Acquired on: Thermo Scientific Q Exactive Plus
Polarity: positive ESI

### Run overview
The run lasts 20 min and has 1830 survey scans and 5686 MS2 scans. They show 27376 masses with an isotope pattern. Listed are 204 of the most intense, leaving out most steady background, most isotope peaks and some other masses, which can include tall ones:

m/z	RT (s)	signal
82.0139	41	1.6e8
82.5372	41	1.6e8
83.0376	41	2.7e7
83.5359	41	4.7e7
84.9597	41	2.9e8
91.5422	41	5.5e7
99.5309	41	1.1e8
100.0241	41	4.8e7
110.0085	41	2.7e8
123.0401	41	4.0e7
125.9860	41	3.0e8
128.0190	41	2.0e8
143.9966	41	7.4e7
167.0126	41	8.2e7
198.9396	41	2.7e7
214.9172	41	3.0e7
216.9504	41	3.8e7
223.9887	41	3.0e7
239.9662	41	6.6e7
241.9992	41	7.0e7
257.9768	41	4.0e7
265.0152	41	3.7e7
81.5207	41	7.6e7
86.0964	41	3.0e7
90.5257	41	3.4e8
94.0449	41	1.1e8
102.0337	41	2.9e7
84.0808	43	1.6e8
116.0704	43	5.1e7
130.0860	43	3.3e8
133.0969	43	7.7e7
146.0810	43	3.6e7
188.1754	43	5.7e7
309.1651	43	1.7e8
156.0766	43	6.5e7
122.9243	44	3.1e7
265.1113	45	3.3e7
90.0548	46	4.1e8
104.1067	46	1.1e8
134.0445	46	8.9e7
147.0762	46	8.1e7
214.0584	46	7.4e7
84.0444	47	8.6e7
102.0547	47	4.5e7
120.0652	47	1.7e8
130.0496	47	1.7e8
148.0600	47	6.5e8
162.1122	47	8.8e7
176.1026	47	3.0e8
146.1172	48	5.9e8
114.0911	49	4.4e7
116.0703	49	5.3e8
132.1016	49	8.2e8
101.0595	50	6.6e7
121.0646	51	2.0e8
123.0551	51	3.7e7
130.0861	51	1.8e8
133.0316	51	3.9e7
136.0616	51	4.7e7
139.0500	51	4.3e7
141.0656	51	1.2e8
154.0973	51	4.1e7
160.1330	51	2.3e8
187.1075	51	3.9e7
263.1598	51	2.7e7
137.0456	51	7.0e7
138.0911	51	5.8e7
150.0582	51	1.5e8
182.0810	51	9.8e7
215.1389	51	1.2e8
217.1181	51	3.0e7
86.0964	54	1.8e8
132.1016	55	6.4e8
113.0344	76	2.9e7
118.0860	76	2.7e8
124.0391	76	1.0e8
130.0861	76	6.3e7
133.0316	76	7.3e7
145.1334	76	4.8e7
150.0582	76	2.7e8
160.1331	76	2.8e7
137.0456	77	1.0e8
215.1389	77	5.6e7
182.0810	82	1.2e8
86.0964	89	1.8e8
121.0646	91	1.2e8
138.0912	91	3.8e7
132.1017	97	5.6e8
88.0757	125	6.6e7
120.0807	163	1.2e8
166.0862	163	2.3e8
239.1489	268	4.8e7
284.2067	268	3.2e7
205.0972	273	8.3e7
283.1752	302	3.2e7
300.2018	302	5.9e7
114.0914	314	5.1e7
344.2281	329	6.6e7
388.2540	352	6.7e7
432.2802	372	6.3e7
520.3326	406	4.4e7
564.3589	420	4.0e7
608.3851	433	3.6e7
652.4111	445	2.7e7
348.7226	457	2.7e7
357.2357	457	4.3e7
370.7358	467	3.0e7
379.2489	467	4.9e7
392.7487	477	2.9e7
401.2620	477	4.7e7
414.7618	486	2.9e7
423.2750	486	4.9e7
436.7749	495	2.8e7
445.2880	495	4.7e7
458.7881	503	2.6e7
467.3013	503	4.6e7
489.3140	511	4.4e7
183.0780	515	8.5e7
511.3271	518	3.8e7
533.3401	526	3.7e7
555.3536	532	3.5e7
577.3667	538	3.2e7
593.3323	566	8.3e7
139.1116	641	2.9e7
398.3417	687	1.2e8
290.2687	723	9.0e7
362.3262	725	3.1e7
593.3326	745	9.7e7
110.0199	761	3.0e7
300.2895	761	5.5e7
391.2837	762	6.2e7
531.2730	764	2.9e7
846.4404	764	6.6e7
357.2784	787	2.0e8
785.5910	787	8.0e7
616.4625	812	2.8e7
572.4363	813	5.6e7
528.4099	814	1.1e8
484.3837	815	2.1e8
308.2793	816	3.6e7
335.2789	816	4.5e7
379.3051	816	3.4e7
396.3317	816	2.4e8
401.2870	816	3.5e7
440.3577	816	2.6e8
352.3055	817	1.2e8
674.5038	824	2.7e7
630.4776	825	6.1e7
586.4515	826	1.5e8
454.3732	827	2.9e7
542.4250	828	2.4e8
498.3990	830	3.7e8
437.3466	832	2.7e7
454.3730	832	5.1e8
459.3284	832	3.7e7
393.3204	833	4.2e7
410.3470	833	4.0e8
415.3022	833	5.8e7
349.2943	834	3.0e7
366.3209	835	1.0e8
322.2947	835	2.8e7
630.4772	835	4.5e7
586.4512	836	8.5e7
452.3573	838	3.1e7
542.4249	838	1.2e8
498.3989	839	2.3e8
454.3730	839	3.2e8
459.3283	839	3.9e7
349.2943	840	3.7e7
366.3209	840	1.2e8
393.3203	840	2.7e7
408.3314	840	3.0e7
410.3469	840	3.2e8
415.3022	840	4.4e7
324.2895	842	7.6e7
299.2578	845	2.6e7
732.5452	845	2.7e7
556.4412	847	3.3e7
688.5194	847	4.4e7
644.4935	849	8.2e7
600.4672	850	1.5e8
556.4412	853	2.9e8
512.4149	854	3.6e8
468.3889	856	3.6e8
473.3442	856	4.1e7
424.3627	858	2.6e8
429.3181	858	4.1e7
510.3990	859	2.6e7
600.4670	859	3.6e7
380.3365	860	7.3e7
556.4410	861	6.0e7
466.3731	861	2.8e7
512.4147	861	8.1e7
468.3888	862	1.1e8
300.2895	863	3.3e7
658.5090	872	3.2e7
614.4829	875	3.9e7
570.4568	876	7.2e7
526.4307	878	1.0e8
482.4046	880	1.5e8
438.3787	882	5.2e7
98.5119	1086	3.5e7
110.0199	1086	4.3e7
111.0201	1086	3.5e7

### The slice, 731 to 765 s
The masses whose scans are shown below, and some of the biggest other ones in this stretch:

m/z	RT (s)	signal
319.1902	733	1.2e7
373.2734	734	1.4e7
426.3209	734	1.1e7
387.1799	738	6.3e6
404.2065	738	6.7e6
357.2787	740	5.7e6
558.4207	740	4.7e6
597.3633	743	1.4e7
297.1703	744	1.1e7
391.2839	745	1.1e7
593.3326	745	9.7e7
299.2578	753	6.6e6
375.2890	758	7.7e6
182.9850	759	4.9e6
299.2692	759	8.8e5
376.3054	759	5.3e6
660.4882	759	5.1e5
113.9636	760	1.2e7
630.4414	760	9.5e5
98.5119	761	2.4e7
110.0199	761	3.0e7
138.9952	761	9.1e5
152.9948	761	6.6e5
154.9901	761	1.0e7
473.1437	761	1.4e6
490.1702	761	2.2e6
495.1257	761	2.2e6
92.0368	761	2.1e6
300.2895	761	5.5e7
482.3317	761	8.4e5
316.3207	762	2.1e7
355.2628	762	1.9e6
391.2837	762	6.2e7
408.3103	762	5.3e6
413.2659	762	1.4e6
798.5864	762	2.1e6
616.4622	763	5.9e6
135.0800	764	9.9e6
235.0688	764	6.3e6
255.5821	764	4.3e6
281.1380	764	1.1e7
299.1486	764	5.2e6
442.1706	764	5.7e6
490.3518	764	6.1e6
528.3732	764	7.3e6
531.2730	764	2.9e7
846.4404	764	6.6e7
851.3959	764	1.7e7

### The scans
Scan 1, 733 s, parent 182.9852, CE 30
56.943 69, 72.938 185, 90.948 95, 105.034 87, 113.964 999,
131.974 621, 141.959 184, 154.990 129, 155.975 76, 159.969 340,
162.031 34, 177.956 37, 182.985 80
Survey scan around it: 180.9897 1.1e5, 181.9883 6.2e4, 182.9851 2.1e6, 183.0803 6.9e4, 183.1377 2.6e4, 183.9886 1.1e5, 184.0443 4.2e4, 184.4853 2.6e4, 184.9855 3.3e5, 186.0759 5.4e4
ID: Likely inorganic or metal-containing ion. Confidence 0.80.

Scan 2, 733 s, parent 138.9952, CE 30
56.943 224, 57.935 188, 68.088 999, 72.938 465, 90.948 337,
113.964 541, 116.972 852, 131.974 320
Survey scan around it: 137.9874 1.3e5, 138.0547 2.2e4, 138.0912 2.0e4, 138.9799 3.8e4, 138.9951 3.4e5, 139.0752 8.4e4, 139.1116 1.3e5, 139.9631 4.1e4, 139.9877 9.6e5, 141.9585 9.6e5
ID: Likely inorganic or metal-containing ion. Confidence 0.80.

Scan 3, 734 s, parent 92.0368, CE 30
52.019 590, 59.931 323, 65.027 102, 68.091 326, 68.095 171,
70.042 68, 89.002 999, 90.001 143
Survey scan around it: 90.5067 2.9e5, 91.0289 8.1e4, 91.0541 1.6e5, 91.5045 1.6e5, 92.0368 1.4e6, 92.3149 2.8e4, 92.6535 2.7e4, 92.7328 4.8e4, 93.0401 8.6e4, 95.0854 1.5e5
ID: Mass differences fit HCN to 65.027. Low-mass fragments fit 52.019 C3H2N+. No confident formula. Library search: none.

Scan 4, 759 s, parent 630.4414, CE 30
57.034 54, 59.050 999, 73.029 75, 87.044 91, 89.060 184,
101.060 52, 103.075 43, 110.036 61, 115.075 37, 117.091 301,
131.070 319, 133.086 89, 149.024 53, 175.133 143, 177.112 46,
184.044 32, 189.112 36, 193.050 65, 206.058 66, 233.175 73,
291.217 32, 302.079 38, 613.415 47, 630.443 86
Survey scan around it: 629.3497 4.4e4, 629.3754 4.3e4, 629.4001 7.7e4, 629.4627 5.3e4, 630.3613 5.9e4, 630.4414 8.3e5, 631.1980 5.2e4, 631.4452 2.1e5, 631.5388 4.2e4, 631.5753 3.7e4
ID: C30H64NO12+; most likely C30H60O12 as [M+NH4]+. No structure assigned. Confidence 0.78.
Fragment ions: 57.034 C3H5O+; 59.050 C3H7O+; 73.029 C3H5O2+; 87.044 C4H7O2+; 89.060 C4H9O2+; 101.060 C5H9O2+; 103.075 C5H11O2+; 117.091 C6H13O2+; 131.070 C6H11O3+; 149.024 C8H5O3+; 175.133 C9H19O3+; 177.112 C8H17O4+; 193.050 C10H9O4+; 233.175 C12H25O4+; 613.415 C30H61O12+; 630.443 C30H64NO12+ precursor

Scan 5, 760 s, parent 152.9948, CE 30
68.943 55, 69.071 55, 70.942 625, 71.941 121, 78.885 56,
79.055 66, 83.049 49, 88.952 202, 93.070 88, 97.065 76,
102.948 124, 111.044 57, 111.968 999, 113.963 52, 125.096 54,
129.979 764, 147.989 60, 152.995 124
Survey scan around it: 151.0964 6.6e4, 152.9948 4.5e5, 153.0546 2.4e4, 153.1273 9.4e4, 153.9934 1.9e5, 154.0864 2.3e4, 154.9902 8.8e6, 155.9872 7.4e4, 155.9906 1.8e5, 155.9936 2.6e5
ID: Likely inorganic or metal-containing ion. Confidence 0.80.

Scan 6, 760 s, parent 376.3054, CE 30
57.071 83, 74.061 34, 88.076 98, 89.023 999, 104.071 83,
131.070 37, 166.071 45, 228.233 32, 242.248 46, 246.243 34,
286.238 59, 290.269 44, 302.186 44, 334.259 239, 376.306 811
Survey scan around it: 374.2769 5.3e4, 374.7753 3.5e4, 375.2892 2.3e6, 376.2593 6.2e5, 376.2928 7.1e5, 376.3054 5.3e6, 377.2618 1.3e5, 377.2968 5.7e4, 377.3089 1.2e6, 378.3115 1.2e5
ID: Best ion formula, uncertain: C20H42NO5+. This spectrum alone may not be enough to confirm it. Confidence 0.78.
Fragment ions: 57.071 C4H9+; 89.023 C3H5O3+; 166.071 C5H12NO5+; 242.248 C15H32NO+; 286.238 C16H32NO3+; 290.269 C16H36NO3+; 334.259 C17H36NO5+; 376.306 C20H42NO5+ precursor

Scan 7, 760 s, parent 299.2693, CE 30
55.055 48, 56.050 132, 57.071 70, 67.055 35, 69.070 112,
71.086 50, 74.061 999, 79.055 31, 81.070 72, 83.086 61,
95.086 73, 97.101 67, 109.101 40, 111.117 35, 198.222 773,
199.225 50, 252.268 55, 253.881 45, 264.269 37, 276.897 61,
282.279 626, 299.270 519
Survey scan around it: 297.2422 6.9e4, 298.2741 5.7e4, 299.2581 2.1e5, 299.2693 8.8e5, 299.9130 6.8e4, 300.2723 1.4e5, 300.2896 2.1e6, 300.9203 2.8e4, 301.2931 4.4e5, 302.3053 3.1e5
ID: Low-mass fragments fit 97.101 C7H13+, 95.086 C7H11+, 83.086 C6H11+, 81.070 C6H9+, 74.061 C3H8NO+, 71.086 C5H11+, 69.070 C5H9+, 57.071 C4H9+, 56.050 C3H6N+. No confident formula. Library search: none.

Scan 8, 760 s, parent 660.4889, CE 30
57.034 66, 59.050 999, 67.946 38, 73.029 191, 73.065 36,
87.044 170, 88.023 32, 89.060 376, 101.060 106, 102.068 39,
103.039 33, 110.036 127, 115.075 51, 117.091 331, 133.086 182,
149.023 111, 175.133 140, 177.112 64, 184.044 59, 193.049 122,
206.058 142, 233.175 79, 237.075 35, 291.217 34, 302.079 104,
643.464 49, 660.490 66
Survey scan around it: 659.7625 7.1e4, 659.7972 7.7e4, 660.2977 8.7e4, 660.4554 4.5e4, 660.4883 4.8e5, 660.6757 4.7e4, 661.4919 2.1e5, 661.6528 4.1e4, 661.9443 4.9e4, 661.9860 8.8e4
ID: C32H70NO12+; most likely C32H66O12 as [M+NH4]+. No structure assigned. Confidence 0.88.
Fragment ions: 57.034 C3H5O+; 59.050 C3H7O+; 73.029 C3H5O2+; 87.044 C4H7O2+; 89.060 C4H9O2+; 101.060 C5H9O2+; 110.036 C6H6O2+•; 115.075 C6H11O2+; 117.091 C6H13O2+; 149.023 C8H5O3+; 175.133 C9H19O3+; 177.112 C8H17O4+; 184.044 C4H10NO7+; 193.049 C10H9O4+; 206.058 C11H10O4+•; 233.175 C12H25O4+; 643.464 C32H67O12+; 660.490 C32H70NO12+ precursor

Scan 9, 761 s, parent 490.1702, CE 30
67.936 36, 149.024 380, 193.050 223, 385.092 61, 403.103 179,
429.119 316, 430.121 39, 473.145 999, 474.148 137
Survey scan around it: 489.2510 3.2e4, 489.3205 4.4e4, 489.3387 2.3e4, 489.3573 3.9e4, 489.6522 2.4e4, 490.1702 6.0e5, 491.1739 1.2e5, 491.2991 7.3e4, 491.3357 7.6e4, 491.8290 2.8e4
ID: C24H28NO10+; most likely C24H24O10 as [M+NH4]+. No structure assigned. Confidence 0.96. Class: Carboxylic acids and derivatives.
Fragment ions: 149.024 C8H5O3+; 193.050 C10H9O4+; 385.092 C20H17O8+; 403.103 C20H19O9+; 429.119 C22H21O9+; 473.145 C24H25O10+
Candidates for C24H24O10 [M+NH4]+, with the chance of each: 22% O=C1OCCOCCOC(=O)c2ccc(cc2)C(=O)OCCOCCOC(=O)c2ccc1cc2; 13% O=C1OCCOCCOC(=O)c2cccc(c2)C(=O)OCCOCCOC(=O)c2cccc1c2; 5% O=C1OCCOCCOC(=O)c2ccccc2C(=O)OCCOCCOC(=O)c2ccccc21; 60% something else

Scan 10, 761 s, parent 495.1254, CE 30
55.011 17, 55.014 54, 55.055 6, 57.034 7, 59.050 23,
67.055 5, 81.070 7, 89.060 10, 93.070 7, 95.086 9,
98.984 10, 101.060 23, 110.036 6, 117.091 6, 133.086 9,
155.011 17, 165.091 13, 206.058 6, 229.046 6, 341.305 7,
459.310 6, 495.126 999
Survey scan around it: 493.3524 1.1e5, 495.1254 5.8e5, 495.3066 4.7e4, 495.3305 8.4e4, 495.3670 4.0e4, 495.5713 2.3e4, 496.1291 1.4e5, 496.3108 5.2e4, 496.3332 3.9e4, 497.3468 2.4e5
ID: Elutes with scan 9, and together they fit one molecule, C24H24O10, as [M+NH4]+ there and [M+Na]+ here. The ion is then C24H24NaO10+.
Fragment ions: 55.055 C4H7+; 57.034 C3H5O+; 59.050 C3H7O+; 67.055 C5H7+; 81.070 C6H9+; 89.060 C4H9O2+; 93.070 C7H9+; 95.086 C7H11+; 101.060 C5H9O2+; 110.036 C6H6O2+•; 117.091 C6H13O2+; 165.091 C10H13O2+; 206.058 C11H10O4+•; 495.126 C24H24NaO10+ precursor

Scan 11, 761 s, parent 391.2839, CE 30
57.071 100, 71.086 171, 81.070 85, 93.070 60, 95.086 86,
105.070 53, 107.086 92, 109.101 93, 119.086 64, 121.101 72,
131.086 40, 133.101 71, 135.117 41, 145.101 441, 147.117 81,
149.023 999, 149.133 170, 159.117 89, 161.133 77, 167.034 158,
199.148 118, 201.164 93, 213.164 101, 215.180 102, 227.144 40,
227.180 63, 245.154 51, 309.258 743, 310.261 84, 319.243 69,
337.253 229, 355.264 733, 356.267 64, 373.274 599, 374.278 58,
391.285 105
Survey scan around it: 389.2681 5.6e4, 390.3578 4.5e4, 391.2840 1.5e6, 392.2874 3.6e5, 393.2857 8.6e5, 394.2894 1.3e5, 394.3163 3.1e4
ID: Neutral formula C24H38O4 ([M+H]+); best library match 12-Ketolithocholic acid, SMILES CC(CCC(=O)O)C1CCC2C3CCC4CC(O)CCC4(C)C3CC(=O)C12C.
Fragment ions: 81.070 C6H9+; 95.086 C7H11+; 105.070 C8H9+; 107.086 C8H11+; 109.101 C8H13+; 119.086 C9H11+; 121.101 C9H13+; 145.101 C11H13+; 147.117 C11H15+; 149.023 C8H5O3+; 149.133 C11H17+; 159.117 C12H15+; 161.133 C12H17+; 167.034 C8H7O4+; 199.148 C15H19+; 201.164 C15H21+; 213.164 C16H21+; 215.180 C16H23+; 227.180 C17H23+; 245.154 C16H21O2+; 309.258 C23H33+; 319.243 C24H31+; 337.253 C24H33O+; 355.264 C24H35O2+; 373.274 C24H37O3+; 391.285 C24H39O4+ precursor

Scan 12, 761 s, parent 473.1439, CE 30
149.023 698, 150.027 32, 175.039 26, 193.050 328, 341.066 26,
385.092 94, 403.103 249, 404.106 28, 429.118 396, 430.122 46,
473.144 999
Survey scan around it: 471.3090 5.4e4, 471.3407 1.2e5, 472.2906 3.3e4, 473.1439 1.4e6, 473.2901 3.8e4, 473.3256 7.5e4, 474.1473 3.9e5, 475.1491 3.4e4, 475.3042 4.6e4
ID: Comes out with scan 9, and the two masses fit one molecule, C24H24O10, as [M+NH4]+ there and [M+H]+ here. That would make the ion C24H25O10+.
Fragment ions: 149.023 C8H5O3+; 193.050 C10H9O4+; 385.092 C20H17O8+; 403.103 C20H19O9+; 429.118 C22H21O9+; 473.144 C24H25O10+ precursor
Candidates for C24H24O10 [M+H]+, with the chance of each: 44% O=C1OCCOCCOC(=O)c2ccc(cc2)C(=O)OCCOCCOC(=O)c2ccc1cc2; 10% O=C1OCCOCCOC(=O)c2cccc(c2)C(=O)OCCOCCOC(=O)c2cccc1c2; 5% O=C1OCCOCCOC(=O)c2ccccc2C(=O)OCCOCCOC(=O)c2ccccc21; 41% something else

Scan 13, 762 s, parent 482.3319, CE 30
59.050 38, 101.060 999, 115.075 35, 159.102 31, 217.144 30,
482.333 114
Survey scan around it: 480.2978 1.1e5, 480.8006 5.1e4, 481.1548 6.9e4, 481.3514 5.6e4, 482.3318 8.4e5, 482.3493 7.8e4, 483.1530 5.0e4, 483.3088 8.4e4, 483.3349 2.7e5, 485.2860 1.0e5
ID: Low-mass fragments fit 101.060 C5H9O2+. Formula candidates: C23H48NO9+, score 0.85. The first would be C23H44O9 as [M+NH4]+. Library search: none.

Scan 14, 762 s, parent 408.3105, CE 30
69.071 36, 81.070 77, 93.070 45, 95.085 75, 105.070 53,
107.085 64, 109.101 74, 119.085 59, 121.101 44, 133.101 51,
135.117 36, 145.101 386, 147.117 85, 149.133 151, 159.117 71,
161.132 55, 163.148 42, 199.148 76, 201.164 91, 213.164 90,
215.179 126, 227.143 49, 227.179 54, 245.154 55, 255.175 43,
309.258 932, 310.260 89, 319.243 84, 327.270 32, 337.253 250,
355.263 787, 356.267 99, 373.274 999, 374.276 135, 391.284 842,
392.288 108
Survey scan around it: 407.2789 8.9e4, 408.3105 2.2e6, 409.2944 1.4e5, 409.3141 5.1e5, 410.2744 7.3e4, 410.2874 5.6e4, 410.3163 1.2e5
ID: Appears at about the same time as scan 11, and together they fit one molecule, C24H38O4, as [M+H]+ there and [M+NH4]+ here. Formula C24H38O4, ion [M+NH4]+. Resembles 12-Ketolithocholic acid (CC(CCC(=O)O)C1CCC2C3CCC4CC(O)CCC4(C)C3CC(=O)C12C) but not peak for peak; possibly an isomer. Class: Steroids and steroid derivatives.
Fragment ions: 69.071 C5H9+; 81.070 C6H9+; 93.070 C7H9+; 95.085 C7H11+; 105.070 C8H9+; 107.085 C8H11+; 109.101 C8H13+; 119.085 C9H11+; 121.101 C9H13+; 135.117 C10H15+; 145.101 C11H13+; 147.117 C11H15+; 149.133 C11H17+; 159.117 C12H15+; 161.132 C12H17+; 163.148 C12H19+; 199.148 C15H19+; 201.164 C15H21+; 213.164 C16H21+; 215.179 C16H23+; 309.258 C23H33+; 337.253 C24H33O+; 355.263 C24H35O2+; 373.274 C24H37O3+; 391.284 C24H39O4+

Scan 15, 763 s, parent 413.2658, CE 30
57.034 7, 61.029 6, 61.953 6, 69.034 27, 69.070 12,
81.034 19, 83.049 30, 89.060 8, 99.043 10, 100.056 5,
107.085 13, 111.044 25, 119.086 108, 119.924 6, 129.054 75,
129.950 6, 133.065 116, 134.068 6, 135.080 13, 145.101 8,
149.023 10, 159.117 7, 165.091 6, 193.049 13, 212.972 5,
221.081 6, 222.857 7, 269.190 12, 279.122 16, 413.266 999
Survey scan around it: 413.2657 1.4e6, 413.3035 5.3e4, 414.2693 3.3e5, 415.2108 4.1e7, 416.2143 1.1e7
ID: Appears at about the same time as scan 11, and the two masses fit one molecule, C24H38O4, as [M+H]+ there and [M+Na]+ here. Tentatively 12-Ketolithocholic acid, CC(CCC(=O)O)C1CCC2C3CCC4CC(O)CCC4(C)C3CC(=O)C12C (C24H38O4, [M+Na]+). Confidence 0.54. Class: Steroids and steroid derivatives. Another ion of the same compound would help confirm this.
Fragment ions: 57.034 C3H5O+; 61.029 C2H5O2+; 69.034 C4H5O+; 69.070 C5H9+; 81.034 C5H5O+; 83.049 C5H7O+; 99.043 C5H7O2+; 107.085 C8H11+; 111.044 C6H7O2+; 119.086 C9H11+; 129.054 C6H9O3+; 133.065 C9H9O+; 135.080 C9H11O+; 145.101 C11H13+; 149.023 C8H5O3+; 159.117 C12H15+; 165.091 C10H13O2+; 193.049 C10H9O4+; 221.081 C12H13O4+; 269.190 C19H25O+; 413.266 C24H38NaO4+ precursor

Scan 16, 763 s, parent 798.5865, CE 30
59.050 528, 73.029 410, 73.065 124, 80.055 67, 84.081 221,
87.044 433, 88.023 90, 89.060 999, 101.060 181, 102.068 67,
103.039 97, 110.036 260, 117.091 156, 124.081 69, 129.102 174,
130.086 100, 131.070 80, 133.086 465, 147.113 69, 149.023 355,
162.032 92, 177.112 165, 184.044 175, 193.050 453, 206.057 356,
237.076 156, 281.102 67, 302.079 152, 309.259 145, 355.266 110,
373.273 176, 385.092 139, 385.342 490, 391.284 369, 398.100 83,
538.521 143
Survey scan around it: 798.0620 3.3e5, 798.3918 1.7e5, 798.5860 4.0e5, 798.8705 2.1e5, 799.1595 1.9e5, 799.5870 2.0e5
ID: Comes out with scan 11, and together they fit one molecule, C24H38O4, as [M+H]+ there and [2M+NH4]+ here. Tentatively 12-Ketolithocholic acid, CC(CCC(=O)O)C1CCC2C3CCC4CC(O)CCC4(C)C3CC(=O)C12C (C24H38O4, [2M+NH4]+). Confidence 0.51. Class: Steroids and steroid derivatives. Another ion of the same compound would help confirm this. The spectrum may be mixed.
Fragment ions: 59.050 C3H7O+; 73.029 C3H5O2+; 73.065 C4H9O+; 84.081 C5H10N+; 87.044 C4H7O2+; 101.060 C5H9O2+; 103.039 C4H7O3+; 110.036 C6H6O2+•; 117.091 C6H13O2+; 130.086 C6H12NO2+; 131.070 C6H11O3+; 149.023 C8H5O3+; 184.044 C4H10NO7+; 193.050 C10H9O4+; 206.057 C11H10O4+•; 237.076 C12H13O5+; 281.102 C14H17O6+; 302.079 C16H14O6+•; 309.259 C23H33+; 373.273 C24H37O3+; 391.284 C24H39O4+; 538.521 C34H68NO3+

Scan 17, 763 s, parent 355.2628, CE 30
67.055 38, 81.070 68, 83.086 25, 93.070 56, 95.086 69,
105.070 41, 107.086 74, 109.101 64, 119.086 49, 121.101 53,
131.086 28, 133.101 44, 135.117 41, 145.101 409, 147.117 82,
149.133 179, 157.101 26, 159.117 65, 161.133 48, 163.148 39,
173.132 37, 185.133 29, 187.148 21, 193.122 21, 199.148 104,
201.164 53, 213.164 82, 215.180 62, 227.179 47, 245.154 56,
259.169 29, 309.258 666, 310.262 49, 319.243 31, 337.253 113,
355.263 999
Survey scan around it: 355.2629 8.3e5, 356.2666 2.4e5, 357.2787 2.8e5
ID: The ion is C24H35O2+. Confidence 1.00. Class: Steroids and steroid derivatives.
Fragment ions: 67.055 C5H7+; 81.070 C6H9+; 93.070 C7H9+; 95.086 C7H11+; 105.070 C8H9+; 107.086 C8H11+; 109.101 C8H13+; 119.086 C9H11+; 121.101 C9H13+; 131.086 C10H11+; 135.117 C10H15+; 145.101 C11H13+; 147.117 C11H15+; 149.133 C11H17+; 159.117 C12H15+; 161.133 C12H17+; 163.148 C12H19+; 173.132 C13H17+; 185.133 C14H17+; 199.148 C15H19+; 201.164 C15H21+; 213.164 C16H21+; 215.180 C16H23+; 227.179 C17H23+; 245.154 C16H21O2+; 259.169 C17H23O2+; 309.258 C23H33+; 319.243 C24H31+; 337.253 C24H33O+; 355.263 C24H35O2+ precursor

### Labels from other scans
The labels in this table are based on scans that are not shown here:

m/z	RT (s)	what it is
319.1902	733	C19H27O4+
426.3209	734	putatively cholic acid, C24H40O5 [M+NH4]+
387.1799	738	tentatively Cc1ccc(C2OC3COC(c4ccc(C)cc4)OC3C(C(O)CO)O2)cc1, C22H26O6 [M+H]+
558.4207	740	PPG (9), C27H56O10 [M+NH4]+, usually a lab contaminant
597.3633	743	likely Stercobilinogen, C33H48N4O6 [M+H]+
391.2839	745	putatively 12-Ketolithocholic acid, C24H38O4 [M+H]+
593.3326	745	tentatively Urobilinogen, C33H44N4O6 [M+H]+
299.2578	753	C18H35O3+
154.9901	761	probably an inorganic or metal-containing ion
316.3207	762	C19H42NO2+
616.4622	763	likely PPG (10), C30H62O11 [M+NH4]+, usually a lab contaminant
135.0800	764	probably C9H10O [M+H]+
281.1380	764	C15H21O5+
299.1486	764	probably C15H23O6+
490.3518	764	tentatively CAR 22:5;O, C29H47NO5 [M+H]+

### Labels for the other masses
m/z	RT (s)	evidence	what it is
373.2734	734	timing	probably [M+H-2H2O]+ of the molecule that gives 426.3209 (putatively cholic acid)
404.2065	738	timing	probably [M+NH4]+ of the molecule that gives 387.1799 (C22H26O6)
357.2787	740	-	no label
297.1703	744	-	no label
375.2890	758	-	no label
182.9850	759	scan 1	probably an inorganic or metal-containing ion
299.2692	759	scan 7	no label
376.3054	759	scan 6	tentatively C20H42NO5+
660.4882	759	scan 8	probably C32H66O12 [M+NH4]+
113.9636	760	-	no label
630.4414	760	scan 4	probably C30H60O12 [M+NH4]+
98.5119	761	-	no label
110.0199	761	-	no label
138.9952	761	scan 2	probably an inorganic or metal-containing ion
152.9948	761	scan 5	probably an inorganic or metal-containing ion
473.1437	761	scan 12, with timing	probably [M+H]+ of the molecule that gives 495.1257 (C24H24O10)
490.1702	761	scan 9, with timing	probably [M+NH4]+ of the molecule that gives 495.1257 (C24H24O10)
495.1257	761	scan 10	probably C24H24O10 [M+Na]+
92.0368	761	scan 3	no label
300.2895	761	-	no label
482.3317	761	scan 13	no label
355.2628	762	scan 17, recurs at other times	C24H35O2+ (perhaps background, or a peak's tail)
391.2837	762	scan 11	putatively 12-Ketolithocholic acid, C24H38O4 [M+H]+
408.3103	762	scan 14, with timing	probably [M+NH4]+ of the molecule that gives 391.2837 (putatively 12-Ketolithocholic acid)
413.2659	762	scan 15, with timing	probably [M+Na]+ of the molecule that gives 391.2837 (putatively 12-Ketolithocholic acid)
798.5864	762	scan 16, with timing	probably [2M+NH4]+ of the molecule that gives 391.2837 (putatively 12-Ketolithocholic acid)
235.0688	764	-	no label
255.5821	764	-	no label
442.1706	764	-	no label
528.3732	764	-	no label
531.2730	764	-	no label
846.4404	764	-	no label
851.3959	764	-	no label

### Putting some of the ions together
- At 734 s, 2 masses probably come from one molecule, putatively cholic acid (C24H40O5): 426.3209 [M+NH4]+ and 373.2734 [M+H-2H2O]+.
- At 738 s, 2 masses probably come from one molecule, tentatively Cc1ccc(C2OC3COC(c4ccc(C)cc4)OC3C(C(O)CO)O2)cc1 (C22H26O6): 387.1799 [M+H]+ and 404.2065 [M+NH4]+.
- At 761 s, 3 masses probably come from one molecule, C24H24O10: 495.1257 [M+Na]+, 473.1437 [M+H]+ and 490.1702 [M+NH4]+.
- At 762 s, 4 masses probably come from one molecule, putatively 12-Ketolithocholic acid (C24H38O4): 391.2837 [M+H]+, 413.2659 [M+Na]+, 408.3103 [M+NH4]+ and 798.5864 [2M+NH4]+.